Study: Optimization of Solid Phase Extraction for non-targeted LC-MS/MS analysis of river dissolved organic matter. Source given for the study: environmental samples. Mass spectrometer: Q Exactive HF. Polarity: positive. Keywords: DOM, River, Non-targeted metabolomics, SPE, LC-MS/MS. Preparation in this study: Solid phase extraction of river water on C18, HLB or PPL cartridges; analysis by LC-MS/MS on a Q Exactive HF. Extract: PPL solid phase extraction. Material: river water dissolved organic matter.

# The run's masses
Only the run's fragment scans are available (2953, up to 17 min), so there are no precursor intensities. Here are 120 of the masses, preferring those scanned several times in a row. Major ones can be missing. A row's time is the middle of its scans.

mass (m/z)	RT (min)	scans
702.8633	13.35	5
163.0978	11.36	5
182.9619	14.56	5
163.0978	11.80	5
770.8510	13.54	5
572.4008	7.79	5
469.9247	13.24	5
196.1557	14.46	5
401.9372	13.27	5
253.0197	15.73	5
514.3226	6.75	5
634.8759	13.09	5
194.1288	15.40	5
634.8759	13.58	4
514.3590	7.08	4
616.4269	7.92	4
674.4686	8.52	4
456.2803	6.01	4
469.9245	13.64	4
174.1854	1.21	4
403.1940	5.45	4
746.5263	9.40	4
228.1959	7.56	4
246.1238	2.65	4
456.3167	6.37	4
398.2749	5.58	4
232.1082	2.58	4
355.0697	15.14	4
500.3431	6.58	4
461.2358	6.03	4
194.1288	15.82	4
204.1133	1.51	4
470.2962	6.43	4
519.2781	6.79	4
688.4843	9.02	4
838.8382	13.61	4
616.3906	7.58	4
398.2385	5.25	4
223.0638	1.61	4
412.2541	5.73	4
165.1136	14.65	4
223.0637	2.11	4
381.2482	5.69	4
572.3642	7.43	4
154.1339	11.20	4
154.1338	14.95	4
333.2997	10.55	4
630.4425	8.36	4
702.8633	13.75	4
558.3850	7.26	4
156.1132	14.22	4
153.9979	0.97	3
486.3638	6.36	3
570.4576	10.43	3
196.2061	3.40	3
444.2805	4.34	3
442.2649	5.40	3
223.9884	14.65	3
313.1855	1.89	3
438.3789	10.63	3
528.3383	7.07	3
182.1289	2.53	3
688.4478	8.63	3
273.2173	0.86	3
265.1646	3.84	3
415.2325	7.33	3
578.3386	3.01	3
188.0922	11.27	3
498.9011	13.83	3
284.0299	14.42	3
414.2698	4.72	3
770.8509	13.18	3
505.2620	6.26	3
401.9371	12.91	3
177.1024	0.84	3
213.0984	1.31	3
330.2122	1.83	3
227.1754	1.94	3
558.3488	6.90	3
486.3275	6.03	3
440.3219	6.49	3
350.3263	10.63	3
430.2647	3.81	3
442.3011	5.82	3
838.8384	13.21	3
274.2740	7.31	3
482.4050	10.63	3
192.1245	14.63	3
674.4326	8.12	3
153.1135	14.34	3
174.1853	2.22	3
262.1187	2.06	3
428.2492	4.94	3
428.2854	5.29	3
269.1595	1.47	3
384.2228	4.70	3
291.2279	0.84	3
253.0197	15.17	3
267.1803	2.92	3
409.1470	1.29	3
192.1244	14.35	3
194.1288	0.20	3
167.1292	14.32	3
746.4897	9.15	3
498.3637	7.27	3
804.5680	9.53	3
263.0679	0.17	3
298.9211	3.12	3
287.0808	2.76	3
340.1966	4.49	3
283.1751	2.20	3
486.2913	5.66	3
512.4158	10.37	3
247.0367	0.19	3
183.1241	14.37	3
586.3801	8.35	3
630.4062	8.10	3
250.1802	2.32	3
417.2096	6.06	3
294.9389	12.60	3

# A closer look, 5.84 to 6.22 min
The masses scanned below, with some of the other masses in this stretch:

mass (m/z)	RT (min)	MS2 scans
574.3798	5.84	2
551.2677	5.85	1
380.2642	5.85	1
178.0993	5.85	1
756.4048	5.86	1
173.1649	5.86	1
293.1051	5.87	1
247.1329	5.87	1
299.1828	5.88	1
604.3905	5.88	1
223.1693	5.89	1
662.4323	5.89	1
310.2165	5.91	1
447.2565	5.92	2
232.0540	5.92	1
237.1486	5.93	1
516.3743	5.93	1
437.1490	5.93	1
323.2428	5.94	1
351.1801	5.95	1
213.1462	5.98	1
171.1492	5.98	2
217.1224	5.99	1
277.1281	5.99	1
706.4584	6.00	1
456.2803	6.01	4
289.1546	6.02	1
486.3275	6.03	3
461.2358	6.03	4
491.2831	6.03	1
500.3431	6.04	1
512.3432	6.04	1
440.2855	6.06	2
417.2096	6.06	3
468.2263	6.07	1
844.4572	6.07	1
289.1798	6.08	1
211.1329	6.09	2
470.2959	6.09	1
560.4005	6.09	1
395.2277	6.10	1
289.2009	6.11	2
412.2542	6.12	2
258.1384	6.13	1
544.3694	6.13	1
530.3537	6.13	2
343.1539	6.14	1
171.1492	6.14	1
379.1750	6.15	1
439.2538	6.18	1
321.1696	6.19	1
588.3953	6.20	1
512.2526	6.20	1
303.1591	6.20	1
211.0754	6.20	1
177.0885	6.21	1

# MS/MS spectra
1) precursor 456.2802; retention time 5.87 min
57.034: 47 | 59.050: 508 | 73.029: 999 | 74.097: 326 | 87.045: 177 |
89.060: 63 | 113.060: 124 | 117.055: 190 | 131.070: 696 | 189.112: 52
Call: Best ion formula, uncertain: C20H42NO10+. Confidence 0.83. Class: Carboxylic acids and derivatives.
Peak formulas, by exact mass: 189.112 C9H17O4+; 131.070 C6H11O3+; 117.055 C5H9O3+; 113.060 C6H9O2+; 89.060 C4H9O2+; 87.045 C4H7O2+; 73.029 C3H5O2+; 59.050 C3H7O+; 57.034 C3H5O+

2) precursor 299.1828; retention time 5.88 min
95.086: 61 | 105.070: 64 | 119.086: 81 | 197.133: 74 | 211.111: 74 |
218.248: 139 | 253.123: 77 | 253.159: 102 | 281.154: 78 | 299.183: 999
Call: Fragments with one fitting formula: 119.086 C9H11+, 105.070 C8H9+, 95.086 C7H11+. No confident formula. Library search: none.

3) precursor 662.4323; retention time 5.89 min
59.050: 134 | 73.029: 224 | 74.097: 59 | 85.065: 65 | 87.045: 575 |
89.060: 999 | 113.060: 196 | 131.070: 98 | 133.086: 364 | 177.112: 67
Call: Likely formula C30H60O14 ([M+NH4]+, ion C30H64NO14+). Confidence 0.86.
Ranked candidates for C30H60O14 [M+NH4]+: 0.18 C=CCOCCOCCOCCOCCOCCOCCOCCOCCOCCOCCOCCOCCOCCOC; 0.04 COCCOCCOCCOCCOCCOCCOCCOCCOCCOCCOCCOCCC(=O)OC(C)(C)C; 0.03 CCOC(=O)CCOCCOCCOCCOCCOCCOCCOCCOCCOCCOCCOCCOC(C)C; 0.75 other
Peak formulas, by exact mass: 177.112 C8H17O4+; 133.086 C6H13O3+; 131.070 C6H11O3+; 113.060 C6H9O2+; 89.060 C4H9O2+; 87.045 C4H7O2+; 85.065 C5H9O+; 73.029 C3H5O2+; 59.050 C3H7O+

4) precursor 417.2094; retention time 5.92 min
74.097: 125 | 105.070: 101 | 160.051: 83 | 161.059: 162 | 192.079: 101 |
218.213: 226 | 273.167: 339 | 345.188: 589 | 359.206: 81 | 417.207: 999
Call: Fragments with one fitting formula: 105.070 C8H9+. No confident formula. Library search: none.

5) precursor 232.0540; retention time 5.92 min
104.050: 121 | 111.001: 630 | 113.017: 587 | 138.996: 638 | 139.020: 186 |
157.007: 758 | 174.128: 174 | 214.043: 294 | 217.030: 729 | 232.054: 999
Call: Losses from the precursor: H2O to 214.043. Fragments with one fitting formula: 104.050 C7H6N+. No confident formula. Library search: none.

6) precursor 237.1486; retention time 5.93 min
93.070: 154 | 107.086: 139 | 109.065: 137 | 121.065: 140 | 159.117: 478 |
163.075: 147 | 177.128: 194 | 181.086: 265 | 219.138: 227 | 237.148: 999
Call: Likely formula C14H20O3 ([M+H]+, ion C14H21O3+). Confidence 0.87.
Peak formulas, by exact mass: 237.148 precursor; 219.138 C14H19O2+; 181.086 C10H13O3+; 177.128 C12H17O+; 163.075 C10H11O2+; 159.117 C12H15+; 121.065 C8H9O+; 109.065 C7H9O+; 107.086 C8H11+; 93.070 C7H9+

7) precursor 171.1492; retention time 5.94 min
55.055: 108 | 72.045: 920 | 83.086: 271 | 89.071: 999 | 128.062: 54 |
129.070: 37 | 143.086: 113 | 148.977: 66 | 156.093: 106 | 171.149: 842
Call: Likely formula C9H18N2O ([M+H]+, ion C9H19N2O+). Confidence 0.89.
Ranked candidates for C9H18N2O [M+H]+: 0.24 3-Cyclohexyl-1,1-dimethylurea, CN(C)C(=O)NC1CCCCC1; 0.76 other
Peak formulas, by exact mass: 171.149 precursor; 89.071 C3H9N2O+; 83.086 C6H11+; 72.045 C3H6NO+; 55.055 C4H7+

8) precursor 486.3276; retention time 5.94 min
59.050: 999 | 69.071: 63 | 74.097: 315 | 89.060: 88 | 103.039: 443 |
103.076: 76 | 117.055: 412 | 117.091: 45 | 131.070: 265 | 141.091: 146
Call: Best ion formula, uncertain: C22H48NO10+. Confidence 0.89. Class: Carboxylic acids and derivatives.
Peak formulas, by exact mass: 141.091 C8H13O2+; 131.070 C6H11O3+; 117.091 C6H13O2+; 117.055 C5H9O3+; 103.076 C5H11O2+; 103.039 C4H7O3+; 89.060 C4H9O2+; 69.071 C5H9+; 59.050 C3H7O+

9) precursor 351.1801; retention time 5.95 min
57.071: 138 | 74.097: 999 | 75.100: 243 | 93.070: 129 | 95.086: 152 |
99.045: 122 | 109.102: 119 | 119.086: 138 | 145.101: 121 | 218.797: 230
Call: Likely formula C19H26O6 ([M+H]+, ion C19H27O6+). Confidence 0.79.
Peak formulas, by exact mass: 145.101 C11H13+; 119.086 C9H11+; 109.102 C8H13+; 99.045 C5H7O2+; 95.086 C7H11+; 93.070 C7H9+; 57.071 C4H9+

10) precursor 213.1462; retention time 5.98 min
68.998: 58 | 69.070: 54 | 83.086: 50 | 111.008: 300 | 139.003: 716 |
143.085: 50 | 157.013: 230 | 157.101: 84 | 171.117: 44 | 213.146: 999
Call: No confident formula. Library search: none.

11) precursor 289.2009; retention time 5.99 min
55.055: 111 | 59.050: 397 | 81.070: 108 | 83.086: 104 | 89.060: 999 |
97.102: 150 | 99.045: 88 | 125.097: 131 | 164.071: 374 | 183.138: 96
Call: Ion formula C15H29O5+; adduct and structure open. This scan alone may not settle the call. Confidence 0.92.
Peak formulas, by exact mass: 183.138 C11H19O2+; 125.097 C8H13O+; 99.045 C5H7O2+; 97.102 C7H13+; 89.060 C4H9O2+; 83.086 C6H11+; 81.070 C6H9+; 59.050 C3H7O+; 55.055 C4H7+

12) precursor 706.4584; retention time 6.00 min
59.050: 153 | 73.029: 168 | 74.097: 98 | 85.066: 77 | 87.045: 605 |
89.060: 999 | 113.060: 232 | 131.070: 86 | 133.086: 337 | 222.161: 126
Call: Best ion formula, uncertain: C32H68NO15+. Confidence 0.51.
Peak formulas, by exact mass: 222.161 C14H22O2+•; 133.086 C6H13O3+; 131.070 C6H11O3+; 113.060 C6H9O2+; 89.060 C4H9O2+; 87.045 C4H7O2+; 85.066 C5H9O+; 73.029 C3H5O2+; 59.050 C3H7O+

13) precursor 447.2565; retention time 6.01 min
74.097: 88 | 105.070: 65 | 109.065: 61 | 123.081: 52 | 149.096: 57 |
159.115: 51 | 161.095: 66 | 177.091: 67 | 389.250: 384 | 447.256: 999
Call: Best ion formula, uncertain: C20H40NaO9+. This ion alone may not settle the call. Confidence 0.81.
Peak formulas, by exact mass: 447.256 precursor; 177.091 C11H13O2+; 149.096 C10H13O+; 123.081 C8H11O+; 109.065 C7H9O+; 105.070 C8H9+

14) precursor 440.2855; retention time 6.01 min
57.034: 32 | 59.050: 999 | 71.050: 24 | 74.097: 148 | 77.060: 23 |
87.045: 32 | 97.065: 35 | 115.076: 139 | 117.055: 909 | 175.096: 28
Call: Likely formula C20H38O9 ([M+NH4]+, ion C20H42NO9+). Confidence 0.85.
Peak formulas, by exact mass: 117.055 C5H9O3+; 115.076 C6H11O2+; 59.050 C3H7O+

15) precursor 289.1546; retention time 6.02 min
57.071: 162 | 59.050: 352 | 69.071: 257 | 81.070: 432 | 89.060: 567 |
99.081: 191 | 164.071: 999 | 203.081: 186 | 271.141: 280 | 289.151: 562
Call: Fragments with one fitting formula: 99.081 C6H11O+, 89.060 C4H9O2+. No confident formula. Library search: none.

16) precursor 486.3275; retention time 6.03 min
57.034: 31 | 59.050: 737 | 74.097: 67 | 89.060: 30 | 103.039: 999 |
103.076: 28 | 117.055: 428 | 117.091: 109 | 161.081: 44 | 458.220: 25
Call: Likely formula C22H44O10 ([M+NH4]+, ion C22H48NO10+). Confidence 0.89. Class: Carboxylic acids and derivatives.
Ranked candidates for C22H44O10 [M+NH4]+: 0.22 COCCOCCOCCOCCOCCOCCOCCOCCC(=O)OC(C)(C)C; 0.07 CCOCCOCCOCCOCCOCCOCCOCCOCC(=O)OC(C)(C)C; 0.03 COCCOCCCOCCOCCOCCOCCOCCOCC(=O)OC(C)(C)C (in silico); 0.68 other
Peak formulas, by exact mass: 161.081 C7H13O4+; 117.091 C6H13O2+; 117.055 C5H9O3+; 103.039 C4H7O3+; 59.050 C3H7O+

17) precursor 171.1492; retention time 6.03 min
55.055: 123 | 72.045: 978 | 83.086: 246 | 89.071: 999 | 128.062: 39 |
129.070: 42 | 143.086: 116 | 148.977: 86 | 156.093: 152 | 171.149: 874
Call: [M+H]+ of C9H18N2O; best candidate, uncertain: 3-Cyclohexyl-1,1-dimethylurea, CN(C)C(=O)NC1CCCCC1. Confidence 0.54.
Ranked candidates for C9H18N2O [M+H]+: 0.54 3-Cyclohexyl-1,1-dimethylurea, CN(C)C(=O)NC1CCCCC1; 0.46 other
Peak formulas, by exact mass: 171.149 precursor; 89.071 C3H9N2O+; 83.086 C6H11+; 72.045 C3H6NO+; 55.055 C4H7+

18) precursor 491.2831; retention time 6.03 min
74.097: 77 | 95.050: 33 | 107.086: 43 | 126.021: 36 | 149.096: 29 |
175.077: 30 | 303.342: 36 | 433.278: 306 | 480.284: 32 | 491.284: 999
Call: Comes out with scan 16, and together they fit one molecule, C22H44O10, as [M+NH4]+ there and [M+Na]+ here. That would make the ion C22H44NaO10+.
Peak formulas, by exact mass: 491.284 precursor; 433.278 C20H42NaO8+; 149.096 C10H13O+; 107.086 C8H11+; 95.050 C6H7O+

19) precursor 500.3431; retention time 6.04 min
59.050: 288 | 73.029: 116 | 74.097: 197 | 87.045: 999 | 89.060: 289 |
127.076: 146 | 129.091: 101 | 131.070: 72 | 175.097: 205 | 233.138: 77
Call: Likely formula C23H46O10 ([M+NH4]+, ion C23H50NO10+). Confidence 0.90.
Peak formulas, by exact mass: 233.138 C11H21O5+; 175.097 C8H15O4+; 131.070 C6H11O3+; 129.091 C7H13O2+; 127.076 C7H11O2+; 89.060 C4H9O2+; 87.045 C4H7O2+; 73.029 C3H5O2+; 59.050 C3H7O+

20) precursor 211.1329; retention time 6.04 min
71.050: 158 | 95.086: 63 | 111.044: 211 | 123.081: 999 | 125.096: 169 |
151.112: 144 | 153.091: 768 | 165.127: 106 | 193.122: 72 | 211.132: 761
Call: Ion formula C12H19O3+; adduct and structure open. Confidence 1.00.
Peak formulas, by exact mass: 211.132 precursor; 193.122 C12H17O2+; 165.127 C11H17O+; 153.091 C9H13O2+; 151.112 C10H15O+; 125.096 C8H13O+; 123.081 C8H11O+; 111.044 C6H7O2+; 95.086 C7H11+; 71.050 C4H7O+

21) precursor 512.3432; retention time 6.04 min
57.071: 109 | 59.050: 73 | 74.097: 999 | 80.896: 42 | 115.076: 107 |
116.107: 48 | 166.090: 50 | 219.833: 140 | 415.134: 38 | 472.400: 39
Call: Best ion formula, uncertain: C24H50NO10+. This ion alone may not settle the call. Confidence 0.63.
Peak formulas, by exact mass: 116.107 C6H14NO+; 115.076 C6H11O2+; 74.097 C4H12N+; 59.050 C3H7O+; 57.071 C4H9+

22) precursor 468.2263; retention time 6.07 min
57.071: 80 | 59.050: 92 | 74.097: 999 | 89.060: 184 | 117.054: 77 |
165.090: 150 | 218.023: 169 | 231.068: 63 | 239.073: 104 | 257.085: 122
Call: Fragments with one fitting formula: 117.054 C5H9O3+, 89.060 C4H9O2+. No confident formula. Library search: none.

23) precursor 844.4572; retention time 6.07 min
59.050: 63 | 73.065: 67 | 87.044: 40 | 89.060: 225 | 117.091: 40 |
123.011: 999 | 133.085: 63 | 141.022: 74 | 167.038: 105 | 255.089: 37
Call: Fragments with one fitting formula: 89.060 C4H9O2+, 73.065 C4H9O+, 59.050 C3H7O+. No confident formula. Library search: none.

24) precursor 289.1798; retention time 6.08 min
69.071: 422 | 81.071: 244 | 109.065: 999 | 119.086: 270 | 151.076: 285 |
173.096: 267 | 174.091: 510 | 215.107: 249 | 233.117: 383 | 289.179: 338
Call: Ion formula C18H25O3+; adduct and structure open. Confidence 1.00.
Peak formulas, by exact mass: 289.179 precursor; 233.117 C14H17O3+; 215.107 C14H15O2+; 173.096 C12H13O+; 151.076 C9H11O2+; 119.086 C9H11+; 109.065 C7H9O+; 81.071 C6H9+; 69.071 C5H9+

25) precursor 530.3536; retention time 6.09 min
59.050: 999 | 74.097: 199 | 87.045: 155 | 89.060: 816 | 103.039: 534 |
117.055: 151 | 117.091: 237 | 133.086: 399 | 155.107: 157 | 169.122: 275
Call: Best ion formula, uncertain: C24H52NO11+. Confidence 0.51.
Peak formulas, by exact mass: 169.122 C10H17O2+; 155.107 C9H15O2+; 133.086 C6H13O3+; 117.091 C6H13O2+; 117.055 C5H9O3+; 103.039 C4H7O3+; 89.060 C4H9O2+; 87.045 C4H7O2+; 59.050 C3H7O+

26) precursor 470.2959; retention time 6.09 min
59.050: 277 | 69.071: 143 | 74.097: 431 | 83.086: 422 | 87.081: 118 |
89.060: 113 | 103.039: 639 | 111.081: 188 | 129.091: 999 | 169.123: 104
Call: Fragments with one fitting formula: 169.123 C10H17O2+, 129.091 C7H13O2+, 111.081 C7H11O+, 103.039 C4H7O3+, 89.060 C4H9O2+, 87.081 C5H11O+. No confident formula. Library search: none.

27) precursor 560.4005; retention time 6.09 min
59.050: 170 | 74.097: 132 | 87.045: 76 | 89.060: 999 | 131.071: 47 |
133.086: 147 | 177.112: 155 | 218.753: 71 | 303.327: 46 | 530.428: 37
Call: Best ion formula, uncertain: C26H58NO11+. Confidence 0.69.
Ranked candidates for C26H54O11 [M+NH4]+: 0.28 CCCCCCOCCOCCOCCOCCOCCOCCOCCOCCOCCOCCO; 0.72 other
Peak formulas, by exact mass: 177.112 C8H17O4+; 133.086 C6H13O3+; 131.071 C6H11O3+; 89.060 C4H9O2+; 87.045 C4H7O2+; 59.050 C3H7O+

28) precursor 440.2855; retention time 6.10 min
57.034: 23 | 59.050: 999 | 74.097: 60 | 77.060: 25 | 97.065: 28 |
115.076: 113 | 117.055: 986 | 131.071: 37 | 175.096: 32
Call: Likely formula C20H38O9 ([M+NH4]+, ion C20H42NO9+). Confidence 0.85.
Peak formulas, by exact mass: 117.055 C5H9O3+; 115.076 C6H11O2+; 59.050 C3H7O+

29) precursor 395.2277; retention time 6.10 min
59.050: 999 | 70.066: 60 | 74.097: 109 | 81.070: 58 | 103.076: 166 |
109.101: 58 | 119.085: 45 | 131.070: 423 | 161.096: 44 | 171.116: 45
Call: Likely formula C18H34O9 ([M+H]+, ion C18H35O9+). Confidence 0.75.
Peak formulas, by exact mass: 171.116 C13H15+; 161.096 C11H13O+; 131.070 C6H11O3+; 119.085 C9H11+; 109.101 C8H13+; 103.076 C5H11O2+; 81.070 C6H9+; 59.050 C3H7O+

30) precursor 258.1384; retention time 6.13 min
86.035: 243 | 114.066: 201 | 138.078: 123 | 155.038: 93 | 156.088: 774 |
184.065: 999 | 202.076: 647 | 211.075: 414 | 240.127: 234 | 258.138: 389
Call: Neutral formula C10H19N5OS ([M+H]+); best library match Terbutrynesulfoxide, SMILES CCNc1nc(NC(C)(C)C)nc(S(C)=O)n1.
Peak formulas, by exact mass: 258.138 precursor; 240.127 C10H18N5S+; 202.076 C6H12N5OS+ from *Nc1nc(NCC)nc(S(C)=O)n1; 184.065 C6H10N5S+; 156.088 C5H10N5O+; 155.038 C5H7N4S+; 138.078 C5H8N5+; 114.066 C4H8N3O+

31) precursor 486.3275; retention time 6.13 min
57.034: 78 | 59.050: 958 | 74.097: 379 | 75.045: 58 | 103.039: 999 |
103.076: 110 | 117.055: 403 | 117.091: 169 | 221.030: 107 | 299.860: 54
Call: Best ion formula, uncertain: C22H48NO10+. Confidence 0.89. Class: Carboxylic acids and derivatives.
Peak formulas, by exact mass: 221.030 C7H9O8+; 117.091 C6H13O2+; 117.055 C5H9O3+; 103.076 C5H11O2+; 103.039 C4H7O3+; 75.045 C3H7O2+; 59.050 C3H7O+; 57.034 C3H5O+

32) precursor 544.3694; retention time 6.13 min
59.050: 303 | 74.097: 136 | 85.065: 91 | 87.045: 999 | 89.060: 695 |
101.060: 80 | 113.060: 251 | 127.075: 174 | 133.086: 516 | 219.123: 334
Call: Likely formula C25H50O11 ([M+NH4]+, ion C25H54NO11+). Confidence 0.94.
Peak formulas, by exact mass: 219.123 C10H19O5+; 133.086 C6H13O3+; 127.075 C7H11O2+; 113.060 C6H9O2+; 101.060 C5H9O2+; 89.060 C4H9O2+; 87.045 C4H7O2+; 85.065 C5H9O+; 59.050 C3H7O+

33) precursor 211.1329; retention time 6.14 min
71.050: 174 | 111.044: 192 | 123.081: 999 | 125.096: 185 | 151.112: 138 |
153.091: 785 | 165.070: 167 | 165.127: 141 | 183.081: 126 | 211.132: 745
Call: Likely formula C12H18O3 ([M+H]+, ion C12H19O3+). Confidence 0.74.
Peak formulas, by exact mass: 211.132 precursor; 165.127 C11H17O+; 153.091 C9H13O2+; 151.112 C10H15O+; 125.096 C8H13O+; 123.081 C8H11O+; 111.044 C6H7O2+; 71.050 C4H7O+

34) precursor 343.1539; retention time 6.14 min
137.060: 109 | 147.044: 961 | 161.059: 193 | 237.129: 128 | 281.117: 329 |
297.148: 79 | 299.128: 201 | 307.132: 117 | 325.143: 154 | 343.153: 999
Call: Ion formula C20H23O5+; adduct and structure open. Confidence 1.00.
Peak formulas, by exact mass: 343.153 precursor; 325.143 C20H21O4+; 299.128 C18H19O4+; 297.148 C19H21O3+; 281.117 C18H17O3+; 237.129 C17H17O+; 161.059 C10H9O2+; 147.044 C9H7O2+; 137.060 C8H9O2+

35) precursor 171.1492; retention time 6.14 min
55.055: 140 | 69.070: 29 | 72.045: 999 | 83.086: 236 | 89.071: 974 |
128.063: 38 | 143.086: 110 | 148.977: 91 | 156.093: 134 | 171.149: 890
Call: Likely formula C9H18N2O ([M+H]+, ion C9H19N2O+). Confidence 0.89.
Ranked candidates for C9H18N2O [M+H]+: 0.23 3-Cyclohexyl-1,1-dimethylurea, CN(C)C(=O)NC1CCCCC1; 0.77 other
Peak formulas, by exact mass: 171.149 precursor; 89.071 C3H9N2O+; 83.086 C6H11+; 72.045 C3H6NO+; 55.055 C4H7+

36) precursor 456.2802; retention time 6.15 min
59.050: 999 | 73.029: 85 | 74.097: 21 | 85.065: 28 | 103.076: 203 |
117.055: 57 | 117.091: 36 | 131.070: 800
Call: Likely formula C20H38O10 ([M+NH4]+, ion C20H42NO10+). Confidence 0.95.
Peak formulas, by exact mass: 131.070 C6H11O3+; 117.055 C5H9O3+; 103.076 C5H11O2+; 73.029 C3H5O2+; 59.050 C3H7O+

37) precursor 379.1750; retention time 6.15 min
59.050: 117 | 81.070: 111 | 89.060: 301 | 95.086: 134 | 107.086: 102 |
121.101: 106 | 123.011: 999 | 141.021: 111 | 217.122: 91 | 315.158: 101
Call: Likely formula C20H26O7 ([M+H]+, ion C20H27O7+).

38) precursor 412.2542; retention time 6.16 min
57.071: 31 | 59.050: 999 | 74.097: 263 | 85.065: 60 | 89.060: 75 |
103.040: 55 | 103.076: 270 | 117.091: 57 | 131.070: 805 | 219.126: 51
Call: Appears at about the same time as scan 29, and the two masses fit one molecule, C18H34O9, as [M+H]+ there and [M+NH4]+ here. That would make the ion C18H38NO9+.
Peak formulas, by exact mass: 131.070 C6H11O3+; 117.091 C6H13O2+; 103.076 C5H11O2+; 103.040 C4H7O3+; 89.060 C4H9O2+; 85.065 C5H9O+; 59.050 C3H7O+

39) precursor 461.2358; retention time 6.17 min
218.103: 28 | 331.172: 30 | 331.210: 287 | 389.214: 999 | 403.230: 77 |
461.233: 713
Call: Comes out with scan 36, and together they fit one molecule, C20H38O10, as [M+NH4]+ there and [M+Na]+ here. From this scan alone: No confident formula. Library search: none.

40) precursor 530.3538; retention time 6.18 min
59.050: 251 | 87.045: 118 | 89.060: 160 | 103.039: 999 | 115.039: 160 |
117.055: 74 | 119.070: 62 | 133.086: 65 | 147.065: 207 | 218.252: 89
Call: Likely formula C24H48O11 ([M+NH4]+, ion C24H52NO11+). Confidence 0.97. Class: Carboxylic acids and derivatives.
Ranked candidates for C24H48O11 [M+NH4]+: 0.18 CCOCCOCCOCCOCCOCCOCCOCCOCCOCC(=O)OC(C)(C)C; 0.03 COCCOCCOCCOCCOCCOCCOCCOCCOCCC(=O)OC(C)(C)C; 0.79 other
Peak formulas, by exact mass: 147.065 C6H11O4+; 133.086 C6H13O3+; 119.070 C5H11O3+; 117.055 C5H9O3+; 115.039 C5H7O3+; 103.039 C4H7O3+; 89.060 C4H9O2+; 87.045 C4H7O2+; 59.050 C3H7O+

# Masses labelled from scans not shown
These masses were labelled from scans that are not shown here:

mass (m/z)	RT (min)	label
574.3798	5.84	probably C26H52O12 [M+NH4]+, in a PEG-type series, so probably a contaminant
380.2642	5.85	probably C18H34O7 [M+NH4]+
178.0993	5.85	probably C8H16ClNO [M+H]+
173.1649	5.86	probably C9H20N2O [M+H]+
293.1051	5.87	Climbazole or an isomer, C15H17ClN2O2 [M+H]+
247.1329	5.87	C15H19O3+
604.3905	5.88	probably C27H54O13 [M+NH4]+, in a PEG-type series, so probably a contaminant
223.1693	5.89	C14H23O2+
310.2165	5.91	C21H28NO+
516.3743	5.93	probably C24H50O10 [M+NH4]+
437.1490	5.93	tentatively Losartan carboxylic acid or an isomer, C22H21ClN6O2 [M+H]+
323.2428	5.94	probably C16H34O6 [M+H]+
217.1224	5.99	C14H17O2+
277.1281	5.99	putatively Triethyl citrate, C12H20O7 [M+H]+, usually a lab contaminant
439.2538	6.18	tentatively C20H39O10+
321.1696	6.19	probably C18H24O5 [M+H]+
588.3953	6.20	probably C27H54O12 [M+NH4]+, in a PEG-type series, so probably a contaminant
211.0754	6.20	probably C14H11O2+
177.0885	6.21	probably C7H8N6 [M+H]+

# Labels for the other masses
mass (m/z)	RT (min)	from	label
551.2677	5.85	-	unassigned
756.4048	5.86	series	likely an ethoxylated polymer, in a series 44.026 Da apart in neutral mass
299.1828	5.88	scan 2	unassigned
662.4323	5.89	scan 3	probably C30H60O14 [M+NH4]+, in a PEG-type series, so probably a contaminant
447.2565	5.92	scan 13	tentatively C20H40NaO9+
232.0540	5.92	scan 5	unassigned
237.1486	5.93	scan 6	probably C14H20O3 [M+H]+
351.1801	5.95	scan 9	probably C19H26O6 [M+H]+
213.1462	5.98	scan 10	unassigned
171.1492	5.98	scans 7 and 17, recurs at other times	tentatively 3-Cyclohexyl-1,1-dimethylurea, C9H18N2O [M+H]+ (perhaps background, or a peak's tail)
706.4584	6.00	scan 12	tentatively C32H68NO15+, in a PEG-type series, so probably a contaminant
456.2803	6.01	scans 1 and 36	probably C20H38O10 [M+NH4]+
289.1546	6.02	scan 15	unassigned
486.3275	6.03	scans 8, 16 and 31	probably C22H44O10 [M+NH4]+, in a PEG-type series, so probably a contaminant
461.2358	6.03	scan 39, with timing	probably [M+Na]+ of the molecule that gives 456.2803 (C20H38O10)
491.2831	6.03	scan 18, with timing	probably [M+Na]+ of the molecule that gives 486.3275 (C22H44O10), in a PEG-type series, so probably a contaminant
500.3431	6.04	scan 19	probably C23H46O10 [M+NH4]+, in a PEG-type series, so probably a contaminant
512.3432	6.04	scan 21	tentatively C24H50NO10+
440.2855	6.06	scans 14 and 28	probably C20H38O9 [M+NH4]+
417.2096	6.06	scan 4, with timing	probably [M+Na]+ of the molecule that gives 395.2277 (C18H34O9)
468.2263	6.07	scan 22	unassigned
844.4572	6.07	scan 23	unassigned
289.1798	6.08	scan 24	C18H25O3+
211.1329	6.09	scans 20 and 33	probably C12H18O3 [M+H]+
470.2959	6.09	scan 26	unassigned
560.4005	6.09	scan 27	tentatively C26H58NO11+
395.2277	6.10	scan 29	probably C18H34O9 [M+H]+
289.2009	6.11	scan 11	probably C15H29O5+
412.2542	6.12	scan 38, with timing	probably [M+NH4]+ of the molecule that gives 395.2277 (C18H34O9)
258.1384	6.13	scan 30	putatively Terbutrynesulfoxide, C10H19N5OS [M+H]+
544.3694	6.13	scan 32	probably C25H50O11 [M+NH4]+, in a PEG-type series, so probably a contaminant
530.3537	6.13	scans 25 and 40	probably C24H48O11 [M+NH4]+, in a PEG-type series, so probably a contaminant
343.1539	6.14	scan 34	C20H23O5+
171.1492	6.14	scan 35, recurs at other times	probably C9H18N2O [M+H]+ (perhaps background, or a peak's tail)
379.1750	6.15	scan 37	probably C20H26O7 [M+H]+
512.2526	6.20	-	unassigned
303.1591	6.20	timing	probably [M+H-H2O]+ of the molecule that gives 321.1696 (C18H24O5)

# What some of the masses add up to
- At 6.01 min, 2 masses probably come from one molecule, C20H38O10: 456.2803 [M+NH4]+ and 461.2358 [M+Na]+.
- At 6.03 min, 2 masses probably come from one molecule, C22H44O10, in a PEG-type series, so probably a contaminant: 486.3275 [M+NH4]+ and 491.2831 [M+Na]+.
- At 6.10 min, 3 masses probably come from one molecule, C18H34O9: 395.2277 [M+H]+, 417.2096 [M+Na]+ and 412.2542 [M+NH4]+.
- At 6.19 min, 2 masses probably come from one molecule, C18H24O5: 321.1696 [M+H]+ and 303.1591 [M+H-H2O]+.